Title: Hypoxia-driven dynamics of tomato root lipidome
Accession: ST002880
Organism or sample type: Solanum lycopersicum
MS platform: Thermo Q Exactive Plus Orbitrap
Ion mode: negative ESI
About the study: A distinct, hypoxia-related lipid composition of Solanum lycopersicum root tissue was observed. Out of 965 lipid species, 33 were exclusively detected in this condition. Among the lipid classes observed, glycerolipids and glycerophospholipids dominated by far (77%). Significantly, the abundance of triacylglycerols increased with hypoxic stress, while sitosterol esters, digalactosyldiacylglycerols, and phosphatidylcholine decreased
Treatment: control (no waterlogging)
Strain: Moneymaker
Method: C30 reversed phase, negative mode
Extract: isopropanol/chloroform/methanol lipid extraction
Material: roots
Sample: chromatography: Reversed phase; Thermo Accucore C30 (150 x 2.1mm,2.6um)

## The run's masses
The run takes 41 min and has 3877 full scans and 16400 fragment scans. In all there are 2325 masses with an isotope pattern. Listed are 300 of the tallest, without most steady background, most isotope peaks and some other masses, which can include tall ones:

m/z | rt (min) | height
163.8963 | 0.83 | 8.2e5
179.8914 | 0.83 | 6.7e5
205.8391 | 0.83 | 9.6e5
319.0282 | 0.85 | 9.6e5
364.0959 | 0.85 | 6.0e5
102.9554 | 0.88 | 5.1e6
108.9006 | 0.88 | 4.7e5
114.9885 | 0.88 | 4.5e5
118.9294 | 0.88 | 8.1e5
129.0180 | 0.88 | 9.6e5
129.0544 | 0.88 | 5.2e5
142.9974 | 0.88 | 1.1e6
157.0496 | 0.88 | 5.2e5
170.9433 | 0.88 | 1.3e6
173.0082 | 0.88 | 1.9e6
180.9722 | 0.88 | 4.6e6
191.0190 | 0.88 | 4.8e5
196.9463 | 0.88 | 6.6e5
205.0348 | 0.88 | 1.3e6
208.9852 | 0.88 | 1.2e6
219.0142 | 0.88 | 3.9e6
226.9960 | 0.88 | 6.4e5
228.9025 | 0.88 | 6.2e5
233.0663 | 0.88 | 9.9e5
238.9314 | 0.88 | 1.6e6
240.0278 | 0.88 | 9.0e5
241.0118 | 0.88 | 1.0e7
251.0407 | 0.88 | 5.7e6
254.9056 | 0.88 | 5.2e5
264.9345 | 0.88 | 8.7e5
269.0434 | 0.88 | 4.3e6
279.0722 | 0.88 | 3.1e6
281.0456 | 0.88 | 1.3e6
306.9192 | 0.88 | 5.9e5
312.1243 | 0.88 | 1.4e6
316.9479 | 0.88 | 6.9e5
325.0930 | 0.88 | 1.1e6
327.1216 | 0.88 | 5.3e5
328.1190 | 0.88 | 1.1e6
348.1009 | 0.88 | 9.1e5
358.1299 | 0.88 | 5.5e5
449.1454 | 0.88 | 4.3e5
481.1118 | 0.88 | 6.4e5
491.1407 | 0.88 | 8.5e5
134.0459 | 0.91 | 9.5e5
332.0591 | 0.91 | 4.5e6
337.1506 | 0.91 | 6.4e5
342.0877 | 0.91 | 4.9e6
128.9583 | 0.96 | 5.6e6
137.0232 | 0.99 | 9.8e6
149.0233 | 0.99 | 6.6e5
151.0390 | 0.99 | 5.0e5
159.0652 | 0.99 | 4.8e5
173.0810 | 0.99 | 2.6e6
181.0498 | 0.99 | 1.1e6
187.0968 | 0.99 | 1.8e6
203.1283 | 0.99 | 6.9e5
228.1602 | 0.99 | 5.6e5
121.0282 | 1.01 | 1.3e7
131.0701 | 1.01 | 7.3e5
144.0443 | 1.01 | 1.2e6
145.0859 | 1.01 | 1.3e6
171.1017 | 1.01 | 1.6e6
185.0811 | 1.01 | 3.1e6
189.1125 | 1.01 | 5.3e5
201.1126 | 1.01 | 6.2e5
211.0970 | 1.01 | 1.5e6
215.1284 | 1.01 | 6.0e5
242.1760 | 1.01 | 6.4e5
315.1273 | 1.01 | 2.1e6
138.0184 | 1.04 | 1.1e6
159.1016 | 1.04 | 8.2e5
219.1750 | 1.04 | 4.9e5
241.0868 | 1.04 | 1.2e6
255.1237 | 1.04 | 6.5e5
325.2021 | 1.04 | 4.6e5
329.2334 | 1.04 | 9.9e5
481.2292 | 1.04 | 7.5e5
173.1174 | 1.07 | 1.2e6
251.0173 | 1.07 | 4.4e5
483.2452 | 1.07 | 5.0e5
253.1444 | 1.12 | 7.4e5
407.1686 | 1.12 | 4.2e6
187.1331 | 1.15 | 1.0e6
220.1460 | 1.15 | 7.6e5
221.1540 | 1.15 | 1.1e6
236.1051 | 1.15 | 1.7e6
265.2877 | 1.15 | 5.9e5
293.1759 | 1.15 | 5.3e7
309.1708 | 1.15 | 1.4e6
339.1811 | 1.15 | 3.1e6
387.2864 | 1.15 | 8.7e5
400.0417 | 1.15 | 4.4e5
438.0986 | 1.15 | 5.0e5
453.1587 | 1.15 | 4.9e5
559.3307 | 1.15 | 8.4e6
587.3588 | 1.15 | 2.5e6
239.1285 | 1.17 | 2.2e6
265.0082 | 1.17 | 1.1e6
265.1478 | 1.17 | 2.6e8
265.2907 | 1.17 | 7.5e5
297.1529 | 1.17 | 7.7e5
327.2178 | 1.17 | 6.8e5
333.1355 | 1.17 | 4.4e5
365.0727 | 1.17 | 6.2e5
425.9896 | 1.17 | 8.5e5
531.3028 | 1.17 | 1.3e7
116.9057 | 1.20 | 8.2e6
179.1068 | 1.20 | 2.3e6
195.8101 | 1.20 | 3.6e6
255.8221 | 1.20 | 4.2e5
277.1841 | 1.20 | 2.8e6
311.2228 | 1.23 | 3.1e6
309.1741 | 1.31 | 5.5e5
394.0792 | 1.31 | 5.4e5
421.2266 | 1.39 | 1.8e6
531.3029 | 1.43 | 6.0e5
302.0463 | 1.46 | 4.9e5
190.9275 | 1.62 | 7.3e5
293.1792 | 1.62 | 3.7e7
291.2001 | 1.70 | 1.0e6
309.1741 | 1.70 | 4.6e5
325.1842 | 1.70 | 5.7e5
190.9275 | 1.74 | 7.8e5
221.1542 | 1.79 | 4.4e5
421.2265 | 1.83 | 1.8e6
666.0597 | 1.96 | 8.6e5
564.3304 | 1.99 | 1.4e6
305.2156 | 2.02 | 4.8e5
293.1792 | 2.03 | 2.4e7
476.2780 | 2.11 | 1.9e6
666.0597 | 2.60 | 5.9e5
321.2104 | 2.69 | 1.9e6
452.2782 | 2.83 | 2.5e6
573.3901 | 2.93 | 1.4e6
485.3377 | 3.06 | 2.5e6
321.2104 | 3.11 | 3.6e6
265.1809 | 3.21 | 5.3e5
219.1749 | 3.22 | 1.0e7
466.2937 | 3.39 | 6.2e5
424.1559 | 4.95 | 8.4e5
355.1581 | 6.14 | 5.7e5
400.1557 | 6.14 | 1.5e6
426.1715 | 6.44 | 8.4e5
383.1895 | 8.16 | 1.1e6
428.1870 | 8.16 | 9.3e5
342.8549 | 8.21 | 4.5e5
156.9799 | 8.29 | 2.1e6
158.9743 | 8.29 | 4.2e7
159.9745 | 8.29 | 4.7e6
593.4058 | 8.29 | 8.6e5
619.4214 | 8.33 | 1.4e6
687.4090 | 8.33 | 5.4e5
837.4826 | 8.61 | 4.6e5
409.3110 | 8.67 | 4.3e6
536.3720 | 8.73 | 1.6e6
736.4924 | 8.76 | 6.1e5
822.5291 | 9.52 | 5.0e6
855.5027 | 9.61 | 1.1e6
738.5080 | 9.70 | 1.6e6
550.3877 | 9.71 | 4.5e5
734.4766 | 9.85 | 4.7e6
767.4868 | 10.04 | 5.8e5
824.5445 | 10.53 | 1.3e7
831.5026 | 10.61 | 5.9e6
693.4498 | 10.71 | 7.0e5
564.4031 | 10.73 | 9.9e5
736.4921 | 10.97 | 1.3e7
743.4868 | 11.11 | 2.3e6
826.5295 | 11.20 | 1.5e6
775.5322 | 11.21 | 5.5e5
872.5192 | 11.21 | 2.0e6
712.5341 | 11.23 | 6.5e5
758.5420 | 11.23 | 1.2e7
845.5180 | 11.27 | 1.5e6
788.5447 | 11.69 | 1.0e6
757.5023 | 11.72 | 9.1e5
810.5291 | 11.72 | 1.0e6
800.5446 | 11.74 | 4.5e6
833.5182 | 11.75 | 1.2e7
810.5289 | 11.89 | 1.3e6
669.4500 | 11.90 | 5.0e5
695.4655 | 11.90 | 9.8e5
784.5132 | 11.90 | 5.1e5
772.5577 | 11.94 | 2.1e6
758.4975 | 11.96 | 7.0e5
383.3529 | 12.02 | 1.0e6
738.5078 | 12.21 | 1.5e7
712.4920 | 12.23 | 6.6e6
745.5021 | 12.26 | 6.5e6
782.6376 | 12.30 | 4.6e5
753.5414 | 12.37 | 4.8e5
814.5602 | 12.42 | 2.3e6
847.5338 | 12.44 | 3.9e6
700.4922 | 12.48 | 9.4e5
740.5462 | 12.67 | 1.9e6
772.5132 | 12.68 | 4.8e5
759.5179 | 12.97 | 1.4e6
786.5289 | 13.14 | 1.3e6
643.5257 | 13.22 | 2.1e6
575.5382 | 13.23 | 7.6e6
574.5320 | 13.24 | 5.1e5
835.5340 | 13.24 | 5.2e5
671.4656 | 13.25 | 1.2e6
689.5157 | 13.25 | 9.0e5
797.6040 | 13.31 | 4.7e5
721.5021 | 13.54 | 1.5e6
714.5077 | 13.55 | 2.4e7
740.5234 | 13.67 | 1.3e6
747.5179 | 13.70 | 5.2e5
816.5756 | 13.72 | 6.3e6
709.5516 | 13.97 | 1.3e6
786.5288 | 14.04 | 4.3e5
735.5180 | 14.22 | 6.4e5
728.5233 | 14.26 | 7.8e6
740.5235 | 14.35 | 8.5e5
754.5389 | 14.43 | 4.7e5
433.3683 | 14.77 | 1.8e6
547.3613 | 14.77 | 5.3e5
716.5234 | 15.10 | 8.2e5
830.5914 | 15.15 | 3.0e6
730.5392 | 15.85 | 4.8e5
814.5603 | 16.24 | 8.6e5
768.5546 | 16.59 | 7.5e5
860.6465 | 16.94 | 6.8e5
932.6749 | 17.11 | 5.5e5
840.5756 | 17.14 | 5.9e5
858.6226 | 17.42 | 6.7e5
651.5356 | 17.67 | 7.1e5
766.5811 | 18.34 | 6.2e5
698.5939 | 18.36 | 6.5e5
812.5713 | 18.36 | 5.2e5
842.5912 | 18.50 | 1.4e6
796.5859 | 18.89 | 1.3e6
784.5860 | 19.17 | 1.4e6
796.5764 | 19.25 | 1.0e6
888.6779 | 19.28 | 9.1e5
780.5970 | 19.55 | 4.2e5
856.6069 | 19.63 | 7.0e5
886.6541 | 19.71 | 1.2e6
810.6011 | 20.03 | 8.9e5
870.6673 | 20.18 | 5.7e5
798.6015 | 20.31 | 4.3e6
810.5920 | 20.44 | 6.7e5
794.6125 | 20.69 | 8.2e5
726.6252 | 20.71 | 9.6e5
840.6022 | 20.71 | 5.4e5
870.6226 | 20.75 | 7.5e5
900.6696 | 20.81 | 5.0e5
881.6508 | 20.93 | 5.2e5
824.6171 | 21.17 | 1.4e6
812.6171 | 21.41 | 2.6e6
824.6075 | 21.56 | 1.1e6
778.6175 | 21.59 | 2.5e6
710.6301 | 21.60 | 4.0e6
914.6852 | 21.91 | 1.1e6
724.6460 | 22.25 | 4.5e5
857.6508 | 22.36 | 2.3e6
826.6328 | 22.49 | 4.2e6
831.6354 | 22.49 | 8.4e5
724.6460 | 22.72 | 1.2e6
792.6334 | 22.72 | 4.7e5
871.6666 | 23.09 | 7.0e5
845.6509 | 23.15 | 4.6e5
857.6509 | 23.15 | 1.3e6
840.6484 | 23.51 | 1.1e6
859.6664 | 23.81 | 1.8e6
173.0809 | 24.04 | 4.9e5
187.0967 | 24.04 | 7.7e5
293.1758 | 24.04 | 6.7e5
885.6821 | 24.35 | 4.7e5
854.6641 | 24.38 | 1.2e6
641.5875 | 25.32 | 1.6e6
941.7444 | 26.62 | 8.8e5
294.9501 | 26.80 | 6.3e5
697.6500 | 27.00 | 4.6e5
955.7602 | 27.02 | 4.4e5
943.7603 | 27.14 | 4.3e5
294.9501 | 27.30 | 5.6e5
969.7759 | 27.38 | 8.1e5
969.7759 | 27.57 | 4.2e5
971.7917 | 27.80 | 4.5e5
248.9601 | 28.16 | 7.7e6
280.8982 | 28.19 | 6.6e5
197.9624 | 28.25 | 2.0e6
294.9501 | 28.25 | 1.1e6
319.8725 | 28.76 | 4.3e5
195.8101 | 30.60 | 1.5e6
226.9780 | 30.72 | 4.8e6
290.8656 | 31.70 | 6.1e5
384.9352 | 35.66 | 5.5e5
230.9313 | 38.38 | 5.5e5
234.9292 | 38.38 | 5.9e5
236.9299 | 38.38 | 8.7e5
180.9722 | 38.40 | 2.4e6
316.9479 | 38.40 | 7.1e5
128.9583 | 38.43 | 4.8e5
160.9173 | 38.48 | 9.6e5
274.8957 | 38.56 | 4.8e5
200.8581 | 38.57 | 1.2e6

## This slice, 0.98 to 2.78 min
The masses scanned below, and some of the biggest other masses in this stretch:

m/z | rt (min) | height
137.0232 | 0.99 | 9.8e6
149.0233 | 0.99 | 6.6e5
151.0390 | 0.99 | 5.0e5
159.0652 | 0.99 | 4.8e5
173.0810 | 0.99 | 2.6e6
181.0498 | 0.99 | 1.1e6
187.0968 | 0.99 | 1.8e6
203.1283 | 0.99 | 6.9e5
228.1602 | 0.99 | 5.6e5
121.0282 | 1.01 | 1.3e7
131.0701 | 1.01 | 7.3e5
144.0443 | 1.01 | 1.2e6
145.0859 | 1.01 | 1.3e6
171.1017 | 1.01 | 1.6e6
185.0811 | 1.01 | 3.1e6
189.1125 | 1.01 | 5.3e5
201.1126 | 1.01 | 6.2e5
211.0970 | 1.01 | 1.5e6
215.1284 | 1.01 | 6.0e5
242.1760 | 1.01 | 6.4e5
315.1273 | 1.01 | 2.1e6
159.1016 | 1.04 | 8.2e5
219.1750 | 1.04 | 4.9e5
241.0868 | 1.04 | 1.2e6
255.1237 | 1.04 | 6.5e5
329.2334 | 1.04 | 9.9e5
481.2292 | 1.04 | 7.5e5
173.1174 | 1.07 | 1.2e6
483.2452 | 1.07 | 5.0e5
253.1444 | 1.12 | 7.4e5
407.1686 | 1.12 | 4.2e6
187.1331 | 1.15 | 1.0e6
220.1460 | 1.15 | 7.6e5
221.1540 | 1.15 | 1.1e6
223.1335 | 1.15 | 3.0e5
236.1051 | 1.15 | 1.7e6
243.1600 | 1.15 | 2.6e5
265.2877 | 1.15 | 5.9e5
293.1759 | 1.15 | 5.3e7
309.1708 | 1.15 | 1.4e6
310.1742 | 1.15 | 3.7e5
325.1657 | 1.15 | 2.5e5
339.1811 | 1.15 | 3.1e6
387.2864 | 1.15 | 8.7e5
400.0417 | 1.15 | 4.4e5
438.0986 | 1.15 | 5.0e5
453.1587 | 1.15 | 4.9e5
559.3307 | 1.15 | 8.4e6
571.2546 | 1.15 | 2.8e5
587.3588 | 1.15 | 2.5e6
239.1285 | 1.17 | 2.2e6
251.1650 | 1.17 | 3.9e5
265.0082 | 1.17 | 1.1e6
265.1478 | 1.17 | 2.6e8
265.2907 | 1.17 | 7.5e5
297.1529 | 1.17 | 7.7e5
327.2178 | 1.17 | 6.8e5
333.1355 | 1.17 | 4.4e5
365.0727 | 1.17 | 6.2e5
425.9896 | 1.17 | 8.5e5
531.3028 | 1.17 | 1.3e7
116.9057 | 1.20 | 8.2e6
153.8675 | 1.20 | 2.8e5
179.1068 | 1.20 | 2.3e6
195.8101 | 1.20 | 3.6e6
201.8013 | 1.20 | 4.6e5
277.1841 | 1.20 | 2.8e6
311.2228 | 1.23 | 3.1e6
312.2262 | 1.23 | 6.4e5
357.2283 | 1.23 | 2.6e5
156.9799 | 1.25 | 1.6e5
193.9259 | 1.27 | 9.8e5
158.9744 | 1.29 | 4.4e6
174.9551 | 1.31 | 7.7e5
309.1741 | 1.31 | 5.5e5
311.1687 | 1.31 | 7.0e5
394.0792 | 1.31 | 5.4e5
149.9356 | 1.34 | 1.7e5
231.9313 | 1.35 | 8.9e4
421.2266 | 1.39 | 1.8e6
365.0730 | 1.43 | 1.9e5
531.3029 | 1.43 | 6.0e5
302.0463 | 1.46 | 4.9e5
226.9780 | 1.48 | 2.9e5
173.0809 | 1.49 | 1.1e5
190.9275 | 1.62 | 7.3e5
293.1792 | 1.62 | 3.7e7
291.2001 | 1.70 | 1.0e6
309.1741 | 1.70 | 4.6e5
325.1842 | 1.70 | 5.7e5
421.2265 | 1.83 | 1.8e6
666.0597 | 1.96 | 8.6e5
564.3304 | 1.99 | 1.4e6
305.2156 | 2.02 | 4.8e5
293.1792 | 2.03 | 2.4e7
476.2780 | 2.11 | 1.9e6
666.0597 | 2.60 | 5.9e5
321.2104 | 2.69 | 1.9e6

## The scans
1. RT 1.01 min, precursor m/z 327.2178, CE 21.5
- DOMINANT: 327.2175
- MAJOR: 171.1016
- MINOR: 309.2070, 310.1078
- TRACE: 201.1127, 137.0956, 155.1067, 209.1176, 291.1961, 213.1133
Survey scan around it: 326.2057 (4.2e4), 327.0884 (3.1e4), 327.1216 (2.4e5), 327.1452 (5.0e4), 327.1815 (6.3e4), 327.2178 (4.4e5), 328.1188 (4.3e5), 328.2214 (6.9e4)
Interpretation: Tentatively the lipid FA 18:2;O3 (C18H32O5, [M-H]-).
Assigned peaks: 155.1067 C9H15O2- | 171.1016 C9H15O3- | 201.1127 C10H17O4- | 209.1176 C12H17O3- | 213.1133 C11H17O4- | 291.1961 C18H27O3- | 309.2070 C18H29O4- | 327.2175 C18H31O5- precursor

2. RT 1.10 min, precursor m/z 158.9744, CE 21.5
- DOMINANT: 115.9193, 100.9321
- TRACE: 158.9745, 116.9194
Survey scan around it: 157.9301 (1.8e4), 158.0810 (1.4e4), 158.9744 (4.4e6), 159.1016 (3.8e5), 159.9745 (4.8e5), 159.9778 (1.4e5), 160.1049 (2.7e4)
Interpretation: Likely inorganic or metal-containing ion.

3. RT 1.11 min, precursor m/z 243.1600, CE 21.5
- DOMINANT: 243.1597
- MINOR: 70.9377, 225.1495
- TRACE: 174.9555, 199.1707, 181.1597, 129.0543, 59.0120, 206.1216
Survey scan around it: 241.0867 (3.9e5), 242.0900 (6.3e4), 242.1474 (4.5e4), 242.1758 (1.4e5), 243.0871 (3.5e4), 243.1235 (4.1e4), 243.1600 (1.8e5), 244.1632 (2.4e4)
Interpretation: Composition C13H23O4-; not identified further.

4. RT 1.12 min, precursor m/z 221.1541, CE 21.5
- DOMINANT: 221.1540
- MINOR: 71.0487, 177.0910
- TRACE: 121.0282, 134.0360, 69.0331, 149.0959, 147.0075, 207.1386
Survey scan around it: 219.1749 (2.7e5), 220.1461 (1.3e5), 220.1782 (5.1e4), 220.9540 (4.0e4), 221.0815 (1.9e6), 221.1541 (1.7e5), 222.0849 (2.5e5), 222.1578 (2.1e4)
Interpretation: Best ion formula, uncertain: C14H21O2-. A better scan would help confirm this. The spectrum may be mixed.

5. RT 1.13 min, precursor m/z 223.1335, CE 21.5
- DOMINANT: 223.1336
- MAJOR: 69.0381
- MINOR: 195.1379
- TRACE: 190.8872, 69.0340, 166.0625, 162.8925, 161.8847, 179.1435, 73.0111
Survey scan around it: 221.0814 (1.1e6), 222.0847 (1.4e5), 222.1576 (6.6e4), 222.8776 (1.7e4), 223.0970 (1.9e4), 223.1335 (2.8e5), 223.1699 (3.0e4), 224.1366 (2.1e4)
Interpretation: Composition C13H19O3-; not identified further. A better scan would help confirm this.

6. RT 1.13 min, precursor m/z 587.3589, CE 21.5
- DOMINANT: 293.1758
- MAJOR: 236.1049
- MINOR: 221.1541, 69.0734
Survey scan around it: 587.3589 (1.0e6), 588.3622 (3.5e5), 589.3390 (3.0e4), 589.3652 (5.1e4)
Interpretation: Best ion formula, uncertain: C34H51O8-.
Assigned peaks: 221.1541 C14H21O2- | 236.1049 C13H16O4-• | 293.1758 C17H25O4-

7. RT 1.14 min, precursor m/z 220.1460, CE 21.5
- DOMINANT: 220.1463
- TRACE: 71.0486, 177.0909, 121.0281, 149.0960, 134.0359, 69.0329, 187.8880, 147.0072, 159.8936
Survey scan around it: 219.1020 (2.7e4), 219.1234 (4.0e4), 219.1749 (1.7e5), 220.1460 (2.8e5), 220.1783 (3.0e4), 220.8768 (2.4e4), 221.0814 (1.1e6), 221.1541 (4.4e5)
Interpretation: Tentative formulas, best first: C12H18N3O- 0.43.

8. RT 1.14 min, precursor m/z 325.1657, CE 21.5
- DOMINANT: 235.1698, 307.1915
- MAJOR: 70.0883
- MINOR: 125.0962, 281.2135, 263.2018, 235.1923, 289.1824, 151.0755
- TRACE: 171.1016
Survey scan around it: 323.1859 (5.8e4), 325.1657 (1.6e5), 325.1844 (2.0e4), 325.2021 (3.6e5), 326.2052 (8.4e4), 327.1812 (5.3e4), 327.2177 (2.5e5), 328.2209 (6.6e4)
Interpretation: Best ion formula, uncertain: C17H25O6-. This ion alone may not settle the call. The spectrum may be mixed.

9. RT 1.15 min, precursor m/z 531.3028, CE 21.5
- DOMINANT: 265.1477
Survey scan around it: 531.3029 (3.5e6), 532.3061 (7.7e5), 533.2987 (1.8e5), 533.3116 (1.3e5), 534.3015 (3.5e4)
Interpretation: Composition C24H51O8S2-; not identified further. Likely class: Organic sulfuric acids and derivatives. This ion alone may not settle the call.
Assigned peaks: 265.1477 C12H25O4S-

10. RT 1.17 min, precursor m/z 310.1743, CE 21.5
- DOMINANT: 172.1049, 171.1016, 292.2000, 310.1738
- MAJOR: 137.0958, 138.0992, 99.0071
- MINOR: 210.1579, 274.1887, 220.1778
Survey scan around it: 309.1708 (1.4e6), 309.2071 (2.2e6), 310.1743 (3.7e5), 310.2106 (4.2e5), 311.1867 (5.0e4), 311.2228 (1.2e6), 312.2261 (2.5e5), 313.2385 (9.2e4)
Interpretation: Best ion formula, uncertain: C17H25O5-. The selected precursor is its M+1 isotope peak. The spectrum may be mixed.

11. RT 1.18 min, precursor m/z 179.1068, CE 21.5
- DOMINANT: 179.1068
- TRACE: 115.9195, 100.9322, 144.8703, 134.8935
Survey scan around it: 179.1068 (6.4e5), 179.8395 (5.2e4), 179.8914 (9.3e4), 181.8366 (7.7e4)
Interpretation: Likely inorganic or metal-containing ion.

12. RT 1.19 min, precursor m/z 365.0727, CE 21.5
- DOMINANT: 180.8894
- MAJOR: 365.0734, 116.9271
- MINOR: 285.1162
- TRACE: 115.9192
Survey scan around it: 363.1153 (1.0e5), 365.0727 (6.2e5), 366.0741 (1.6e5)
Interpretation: Likely inorganic or metal-containing ion.

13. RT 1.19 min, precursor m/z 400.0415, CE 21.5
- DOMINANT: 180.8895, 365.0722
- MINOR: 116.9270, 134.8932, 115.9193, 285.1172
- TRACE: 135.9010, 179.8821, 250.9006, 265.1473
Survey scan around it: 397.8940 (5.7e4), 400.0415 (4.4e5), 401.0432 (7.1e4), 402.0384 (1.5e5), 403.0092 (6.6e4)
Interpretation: Likely inorganic or metal-containing ion.

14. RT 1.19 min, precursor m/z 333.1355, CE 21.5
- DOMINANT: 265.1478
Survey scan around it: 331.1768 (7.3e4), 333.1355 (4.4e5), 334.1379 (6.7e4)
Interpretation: [M-H+HCOONa]- of C12H26O4S; a weak lead is Dodecyl sulfate, CCCCCCCCCCCCOS(=O)(=O)O or something close to it. This ion alone may not settle the call.
Assigned peaks: 265.1478 C12H25O4S-

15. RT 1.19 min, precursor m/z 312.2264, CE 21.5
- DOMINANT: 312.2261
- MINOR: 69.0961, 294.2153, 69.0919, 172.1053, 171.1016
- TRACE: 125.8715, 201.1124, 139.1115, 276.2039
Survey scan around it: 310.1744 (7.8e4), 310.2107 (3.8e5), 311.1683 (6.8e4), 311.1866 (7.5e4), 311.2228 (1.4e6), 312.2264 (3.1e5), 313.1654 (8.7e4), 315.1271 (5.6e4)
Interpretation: Best ion formula, uncertain: C18H31O4-. The selected precursor is its M+1 isotope peak.

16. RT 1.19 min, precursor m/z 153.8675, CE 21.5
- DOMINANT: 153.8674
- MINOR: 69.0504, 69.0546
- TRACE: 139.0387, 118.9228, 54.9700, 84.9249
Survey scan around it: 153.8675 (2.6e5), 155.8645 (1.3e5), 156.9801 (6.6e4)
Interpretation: Likely inorganic or metal-containing ion. A better scan would help confirm this.

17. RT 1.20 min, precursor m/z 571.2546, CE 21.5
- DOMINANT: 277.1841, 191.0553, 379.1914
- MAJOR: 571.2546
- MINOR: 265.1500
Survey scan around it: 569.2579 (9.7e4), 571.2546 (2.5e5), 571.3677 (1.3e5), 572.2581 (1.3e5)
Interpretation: Best ion formula, uncertain: C31H39O10-.
Assigned peaks: 191.0553 C7H11O6- | 379.1914 C24H27O4- | 571.2546 C31H39O10- precursor

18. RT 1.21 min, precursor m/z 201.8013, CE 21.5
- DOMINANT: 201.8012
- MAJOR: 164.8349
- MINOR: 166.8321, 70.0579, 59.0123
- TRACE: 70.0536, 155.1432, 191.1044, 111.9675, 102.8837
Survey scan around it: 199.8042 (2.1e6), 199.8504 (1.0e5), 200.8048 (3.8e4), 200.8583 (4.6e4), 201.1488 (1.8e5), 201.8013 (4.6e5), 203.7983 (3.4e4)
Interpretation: Likely inorganic or metal-containing ion. A better scan would help confirm this.

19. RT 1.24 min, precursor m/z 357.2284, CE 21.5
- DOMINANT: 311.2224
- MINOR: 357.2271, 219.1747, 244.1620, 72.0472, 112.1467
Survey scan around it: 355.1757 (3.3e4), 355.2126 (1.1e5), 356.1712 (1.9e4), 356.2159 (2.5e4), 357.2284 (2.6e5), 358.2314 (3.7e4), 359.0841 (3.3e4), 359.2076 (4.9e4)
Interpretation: Composition C19H33O6-; not identified further.
Assigned peaks: 219.1747 C15H23O- | 311.2224 C18H31O4- | 357.2271 C19H33O6- precursor

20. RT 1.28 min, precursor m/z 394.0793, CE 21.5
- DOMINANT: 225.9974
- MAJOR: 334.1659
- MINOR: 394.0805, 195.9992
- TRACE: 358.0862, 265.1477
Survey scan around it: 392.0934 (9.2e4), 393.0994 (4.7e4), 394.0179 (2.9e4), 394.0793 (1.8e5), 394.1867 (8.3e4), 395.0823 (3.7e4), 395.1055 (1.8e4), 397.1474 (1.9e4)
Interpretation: Likely formula C18H13N5O6 ([M-H]-, ion C18H12N5O6-).
Candidates for C18H13N5O6 [M-H]-, with the chance of each: 1,1-Diphenyl-2-picrylhydrazine, O=[N+]([O-])c1cc([N+](=O)[O-])c(NN(c2ccccc2)c2ccccc2)c([N+](=O)[O-])c1 (48%) | 1-(2-phenylphenyl)-2-(2,4,6-trinitrophenyl)hydrazine, O=[N+]([O-])c1cc([N+](=O)[O-])c(NNc2ccccc2-c2ccccc2)c([N+](=O)[O-])c1 (13%) | something else (39%)

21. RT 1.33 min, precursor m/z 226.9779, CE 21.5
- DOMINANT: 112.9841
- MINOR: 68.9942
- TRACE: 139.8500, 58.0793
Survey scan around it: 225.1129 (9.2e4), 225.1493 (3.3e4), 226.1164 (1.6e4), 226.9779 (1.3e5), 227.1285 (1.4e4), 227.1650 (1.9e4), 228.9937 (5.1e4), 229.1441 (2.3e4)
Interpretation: Likely inorganic or metal-containing ion.

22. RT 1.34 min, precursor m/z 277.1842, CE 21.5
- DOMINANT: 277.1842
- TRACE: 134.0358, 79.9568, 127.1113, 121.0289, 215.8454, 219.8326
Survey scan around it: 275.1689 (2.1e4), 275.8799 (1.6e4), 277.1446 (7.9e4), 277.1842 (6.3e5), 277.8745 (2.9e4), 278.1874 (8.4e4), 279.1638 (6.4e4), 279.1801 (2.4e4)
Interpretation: Best ion formula, uncertain: C14H29O3S-.

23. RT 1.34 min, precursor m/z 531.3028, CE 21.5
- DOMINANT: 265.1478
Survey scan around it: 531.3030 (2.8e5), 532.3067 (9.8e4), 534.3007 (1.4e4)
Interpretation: Best ion formula, uncertain: C24H51O8S2-. This ion alone may not settle the call.
Assigned peaks: 265.1478 C12H25O4S-

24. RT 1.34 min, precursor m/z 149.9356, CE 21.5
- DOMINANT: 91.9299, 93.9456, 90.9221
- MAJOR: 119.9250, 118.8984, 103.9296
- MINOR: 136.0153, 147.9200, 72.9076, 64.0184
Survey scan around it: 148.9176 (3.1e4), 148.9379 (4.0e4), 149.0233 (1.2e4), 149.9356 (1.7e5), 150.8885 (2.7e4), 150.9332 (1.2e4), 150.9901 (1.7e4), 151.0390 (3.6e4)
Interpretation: Likely inorganic or metal-containing ion.

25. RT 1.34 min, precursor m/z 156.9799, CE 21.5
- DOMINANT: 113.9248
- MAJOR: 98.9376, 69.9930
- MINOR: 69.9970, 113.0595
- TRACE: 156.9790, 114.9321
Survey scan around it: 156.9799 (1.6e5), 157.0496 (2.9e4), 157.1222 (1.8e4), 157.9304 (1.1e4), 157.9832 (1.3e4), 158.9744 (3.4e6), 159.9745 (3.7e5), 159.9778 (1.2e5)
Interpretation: Likely inorganic or metal-containing ion.

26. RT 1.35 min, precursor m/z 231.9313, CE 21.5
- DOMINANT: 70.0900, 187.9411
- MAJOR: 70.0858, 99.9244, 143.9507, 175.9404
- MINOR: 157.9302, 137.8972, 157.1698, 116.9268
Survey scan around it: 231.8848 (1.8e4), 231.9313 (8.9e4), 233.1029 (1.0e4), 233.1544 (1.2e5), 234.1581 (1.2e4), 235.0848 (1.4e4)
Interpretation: Likely inorganic or metal-containing ion.

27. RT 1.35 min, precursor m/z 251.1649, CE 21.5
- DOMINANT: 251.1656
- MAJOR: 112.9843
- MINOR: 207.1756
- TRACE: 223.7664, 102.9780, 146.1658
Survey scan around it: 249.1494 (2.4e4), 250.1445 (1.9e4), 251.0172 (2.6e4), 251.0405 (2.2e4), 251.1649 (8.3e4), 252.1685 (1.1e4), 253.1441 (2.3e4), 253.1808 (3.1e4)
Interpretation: Best ion formula, uncertain: C15H23O3-. A better scan would help confirm this.

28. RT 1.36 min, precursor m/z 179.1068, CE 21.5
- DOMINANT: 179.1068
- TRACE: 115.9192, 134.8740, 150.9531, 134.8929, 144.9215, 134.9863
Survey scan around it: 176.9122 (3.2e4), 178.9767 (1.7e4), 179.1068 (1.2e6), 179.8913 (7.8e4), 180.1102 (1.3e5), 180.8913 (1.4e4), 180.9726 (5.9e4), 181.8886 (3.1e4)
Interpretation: Likely inorganic or metal-containing ion.

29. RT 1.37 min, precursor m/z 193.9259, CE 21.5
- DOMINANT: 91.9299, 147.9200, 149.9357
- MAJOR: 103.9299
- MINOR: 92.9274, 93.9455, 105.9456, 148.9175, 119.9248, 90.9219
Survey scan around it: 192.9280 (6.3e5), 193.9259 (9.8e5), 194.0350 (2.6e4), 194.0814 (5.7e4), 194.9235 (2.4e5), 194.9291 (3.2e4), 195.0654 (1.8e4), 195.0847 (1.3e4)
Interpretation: Likely inorganic or metal-containing ion.

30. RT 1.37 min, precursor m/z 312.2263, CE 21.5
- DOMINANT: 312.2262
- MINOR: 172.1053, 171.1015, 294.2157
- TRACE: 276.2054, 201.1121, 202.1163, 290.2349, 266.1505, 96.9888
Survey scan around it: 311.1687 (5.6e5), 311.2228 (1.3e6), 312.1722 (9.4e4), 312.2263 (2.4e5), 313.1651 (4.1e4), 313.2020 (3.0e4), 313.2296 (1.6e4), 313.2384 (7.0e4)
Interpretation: Composition C18H31O4-; not identified further. The selected precursor is its M+1 isotope peak.

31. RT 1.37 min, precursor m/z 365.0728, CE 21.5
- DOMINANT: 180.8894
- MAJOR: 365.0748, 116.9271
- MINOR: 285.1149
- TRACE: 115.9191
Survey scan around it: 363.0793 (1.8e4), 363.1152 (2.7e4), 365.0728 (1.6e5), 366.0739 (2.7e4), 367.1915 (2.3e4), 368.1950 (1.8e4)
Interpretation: Likely inorganic or metal-containing ion.

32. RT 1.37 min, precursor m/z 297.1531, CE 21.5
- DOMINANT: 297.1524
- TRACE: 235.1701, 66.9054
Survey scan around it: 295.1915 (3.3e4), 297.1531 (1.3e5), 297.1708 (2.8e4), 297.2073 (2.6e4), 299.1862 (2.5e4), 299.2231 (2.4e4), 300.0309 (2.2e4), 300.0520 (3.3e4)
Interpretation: Likely formula C16H26O3S ([M-H]-, ion C16H25O3S-). A better scan would help confirm this.
Assigned peaks: 235.1701 C15H23O2- | 297.1524 C16H25O3S- precursor

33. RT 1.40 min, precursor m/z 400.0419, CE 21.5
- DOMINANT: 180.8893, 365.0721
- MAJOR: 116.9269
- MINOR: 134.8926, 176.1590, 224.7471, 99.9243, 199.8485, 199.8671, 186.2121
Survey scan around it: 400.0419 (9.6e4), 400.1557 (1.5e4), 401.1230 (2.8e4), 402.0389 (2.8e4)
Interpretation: Likely inorganic or metal-containing ion.

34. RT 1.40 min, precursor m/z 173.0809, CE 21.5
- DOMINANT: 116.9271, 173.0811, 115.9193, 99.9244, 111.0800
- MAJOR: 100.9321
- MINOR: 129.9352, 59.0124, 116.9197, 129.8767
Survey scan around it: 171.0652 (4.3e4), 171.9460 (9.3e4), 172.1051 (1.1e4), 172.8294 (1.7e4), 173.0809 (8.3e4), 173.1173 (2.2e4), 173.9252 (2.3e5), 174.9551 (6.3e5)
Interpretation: Likely inorganic or metal-containing ion.

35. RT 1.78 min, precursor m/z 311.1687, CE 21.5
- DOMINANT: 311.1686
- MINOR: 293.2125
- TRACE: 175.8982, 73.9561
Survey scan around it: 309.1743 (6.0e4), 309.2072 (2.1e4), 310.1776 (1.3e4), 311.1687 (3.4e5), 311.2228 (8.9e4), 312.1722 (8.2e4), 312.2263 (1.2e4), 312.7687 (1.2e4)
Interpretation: Best ion formula, uncertain: C17H27O3S-. A better scan would help confirm this.

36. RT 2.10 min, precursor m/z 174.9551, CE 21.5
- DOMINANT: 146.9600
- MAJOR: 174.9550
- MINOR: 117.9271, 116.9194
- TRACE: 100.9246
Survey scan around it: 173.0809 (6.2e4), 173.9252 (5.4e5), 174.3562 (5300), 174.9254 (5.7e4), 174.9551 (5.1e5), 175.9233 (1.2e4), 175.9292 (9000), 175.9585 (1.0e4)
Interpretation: Likely inorganic or metal-containing ion.

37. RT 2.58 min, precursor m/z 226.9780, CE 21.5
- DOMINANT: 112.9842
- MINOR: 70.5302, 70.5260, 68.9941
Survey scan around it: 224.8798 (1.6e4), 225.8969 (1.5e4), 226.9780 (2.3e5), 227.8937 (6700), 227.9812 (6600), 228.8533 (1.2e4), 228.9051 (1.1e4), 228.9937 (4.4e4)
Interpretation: Likely inorganic or metal-containing ion. A better scan would help confirm this.

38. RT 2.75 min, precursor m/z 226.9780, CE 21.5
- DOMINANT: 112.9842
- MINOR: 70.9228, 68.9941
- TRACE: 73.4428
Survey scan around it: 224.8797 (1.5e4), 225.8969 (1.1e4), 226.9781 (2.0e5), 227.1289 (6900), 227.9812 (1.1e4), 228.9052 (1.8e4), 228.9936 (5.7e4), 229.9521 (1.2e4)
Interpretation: Likely inorganic or metal-containing ion. A better scan would help confirm this.

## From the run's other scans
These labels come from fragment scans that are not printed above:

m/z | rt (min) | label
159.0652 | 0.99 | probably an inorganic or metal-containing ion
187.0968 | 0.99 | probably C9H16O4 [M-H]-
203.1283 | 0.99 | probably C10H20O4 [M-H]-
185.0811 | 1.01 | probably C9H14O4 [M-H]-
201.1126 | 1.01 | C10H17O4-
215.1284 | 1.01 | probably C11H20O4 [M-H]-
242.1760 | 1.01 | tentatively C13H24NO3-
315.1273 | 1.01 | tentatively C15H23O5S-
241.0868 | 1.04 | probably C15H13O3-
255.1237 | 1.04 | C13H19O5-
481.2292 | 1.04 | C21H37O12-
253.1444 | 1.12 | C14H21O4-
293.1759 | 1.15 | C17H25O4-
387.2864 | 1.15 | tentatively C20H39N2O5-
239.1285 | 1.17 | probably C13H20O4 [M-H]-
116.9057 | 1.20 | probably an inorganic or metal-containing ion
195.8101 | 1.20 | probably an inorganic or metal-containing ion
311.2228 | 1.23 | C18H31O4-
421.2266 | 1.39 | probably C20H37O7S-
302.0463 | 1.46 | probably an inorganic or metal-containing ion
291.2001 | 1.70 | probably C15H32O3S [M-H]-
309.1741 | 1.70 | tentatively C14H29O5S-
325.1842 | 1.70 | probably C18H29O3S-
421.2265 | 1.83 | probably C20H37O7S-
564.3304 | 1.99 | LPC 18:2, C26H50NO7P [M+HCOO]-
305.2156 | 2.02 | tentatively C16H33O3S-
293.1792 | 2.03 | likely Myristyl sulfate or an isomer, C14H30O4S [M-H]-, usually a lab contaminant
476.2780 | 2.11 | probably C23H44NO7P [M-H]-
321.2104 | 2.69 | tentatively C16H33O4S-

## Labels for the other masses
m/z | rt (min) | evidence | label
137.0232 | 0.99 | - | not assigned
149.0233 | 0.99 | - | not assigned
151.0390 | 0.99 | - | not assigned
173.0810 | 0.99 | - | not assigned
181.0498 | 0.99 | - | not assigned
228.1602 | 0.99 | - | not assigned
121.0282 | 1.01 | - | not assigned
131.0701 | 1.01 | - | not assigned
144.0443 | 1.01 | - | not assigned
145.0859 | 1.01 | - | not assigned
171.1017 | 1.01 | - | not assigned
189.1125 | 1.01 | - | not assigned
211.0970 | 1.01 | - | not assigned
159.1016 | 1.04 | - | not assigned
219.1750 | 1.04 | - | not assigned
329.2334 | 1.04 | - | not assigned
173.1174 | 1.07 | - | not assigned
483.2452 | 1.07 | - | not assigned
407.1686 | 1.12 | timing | probably [M+CF3COO]- of the molecule that gives 293.1759 (C17H26O4)
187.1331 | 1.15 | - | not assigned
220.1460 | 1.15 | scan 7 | not assigned
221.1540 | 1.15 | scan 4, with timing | C14H21O2-, probably an in-source fragment of the molecule that gives 587.3588 (tentatively C34H51O8-)
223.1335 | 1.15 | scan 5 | probably C13H19O3-
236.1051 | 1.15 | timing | probably an in-source fragment of the molecule that gives 587.3588 (tentatively C34H51O8-)
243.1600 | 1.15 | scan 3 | probably C13H23O4-
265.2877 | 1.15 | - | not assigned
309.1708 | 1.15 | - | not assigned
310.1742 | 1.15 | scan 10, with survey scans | probably an isotope peak of 309.1708
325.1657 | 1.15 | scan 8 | tentatively C17H25O6- (the spectrum may be mixed)
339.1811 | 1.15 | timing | probably [M+HCOO]- of the molecule that gives 293.1759 (C17H26O4)
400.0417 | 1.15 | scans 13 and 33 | probably an inorganic or metal-containing ion
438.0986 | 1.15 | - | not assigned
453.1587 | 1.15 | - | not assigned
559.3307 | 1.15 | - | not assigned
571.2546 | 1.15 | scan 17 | tentatively C31H39O10-
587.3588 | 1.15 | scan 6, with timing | probably [2M-H]- of the molecule that gives 293.1759 (C17H26O4)
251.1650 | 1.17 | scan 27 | tentatively C15H23O3-
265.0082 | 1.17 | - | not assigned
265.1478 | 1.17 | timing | probably [M-H]- of the molecule that gives 333.1355 (tentatively Dodecyl sulfate or an isomer), usually a lab contaminant
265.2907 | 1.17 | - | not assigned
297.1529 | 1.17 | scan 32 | probably C16H26O3S [M-H]-
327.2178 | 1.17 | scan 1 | tentatively FA 18:2;O3, C18H32O5 [M-H]-
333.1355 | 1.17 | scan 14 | tentatively Dodecyl sulfate or an isomer, C12H26O4S [M-H+HCOONa]-, usually a lab contaminant
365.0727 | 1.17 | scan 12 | probably an inorganic or metal-containing ion
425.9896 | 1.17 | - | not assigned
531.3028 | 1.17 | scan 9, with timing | probably [2M-H]- of the molecule that gives 333.1355 (tentatively Dodecyl sulfate or an isomer), usually a lab contaminant
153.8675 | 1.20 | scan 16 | probably an inorganic or metal-containing ion
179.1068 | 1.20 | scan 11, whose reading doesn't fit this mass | not assigned
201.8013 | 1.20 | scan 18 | probably an inorganic or metal-containing ion
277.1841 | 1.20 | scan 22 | tentatively C14H29O3S-
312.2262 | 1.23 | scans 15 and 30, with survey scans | probably an isotope peak of 311.2228
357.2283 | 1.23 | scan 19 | C19H33O6-
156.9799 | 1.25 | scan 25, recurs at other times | probably an inorganic or metal-containing ion (perhaps background, or a peak's tail)
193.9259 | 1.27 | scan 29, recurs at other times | probably an inorganic or metal-containing ion (perhaps background, or a peak's tail)
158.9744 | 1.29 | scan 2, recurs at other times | probably an inorganic or metal-containing ion (perhaps background, or a peak's tail)
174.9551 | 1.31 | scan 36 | probably an inorganic or metal-containing ion
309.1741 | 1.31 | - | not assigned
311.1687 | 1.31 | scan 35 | tentatively C17H27O3S-
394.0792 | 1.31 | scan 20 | probably C18H13N5O6 [M-H]-
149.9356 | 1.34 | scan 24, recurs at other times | probably an inorganic or metal-containing ion (perhaps background, or a peak's tail)
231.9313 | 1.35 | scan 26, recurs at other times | probably an inorganic or metal-containing ion (perhaps background, or a peak's tail)
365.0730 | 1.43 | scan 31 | probably an inorganic or metal-containing ion
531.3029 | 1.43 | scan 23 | tentatively C24H51O8S2-
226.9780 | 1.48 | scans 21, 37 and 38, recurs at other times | probably an inorganic or metal-containing ion (perhaps background, or a peak's tail)
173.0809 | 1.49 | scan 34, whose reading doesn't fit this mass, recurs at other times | not assigned (perhaps background, or a peak's tail)
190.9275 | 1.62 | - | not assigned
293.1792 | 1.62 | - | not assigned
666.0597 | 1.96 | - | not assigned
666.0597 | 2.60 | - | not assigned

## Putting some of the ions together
- At 1.15 min, 4 masses probably come from one molecule, C17H26O4: 293.1759 [M-H]-, 339.1811 [M+HCOO]-, 407.1686 [M+CF3COO]- and 587.3588 [2M-H]-.
- At 1.17 min, 3 masses probably come from one molecule, tentatively Dodecyl sulfate or an isomer (C12H26O4S), usually a lab contaminant: 333.1355 [M-H+HCOONa]-, 265.1478 [M-H]- and 531.3028 [2M-H]-.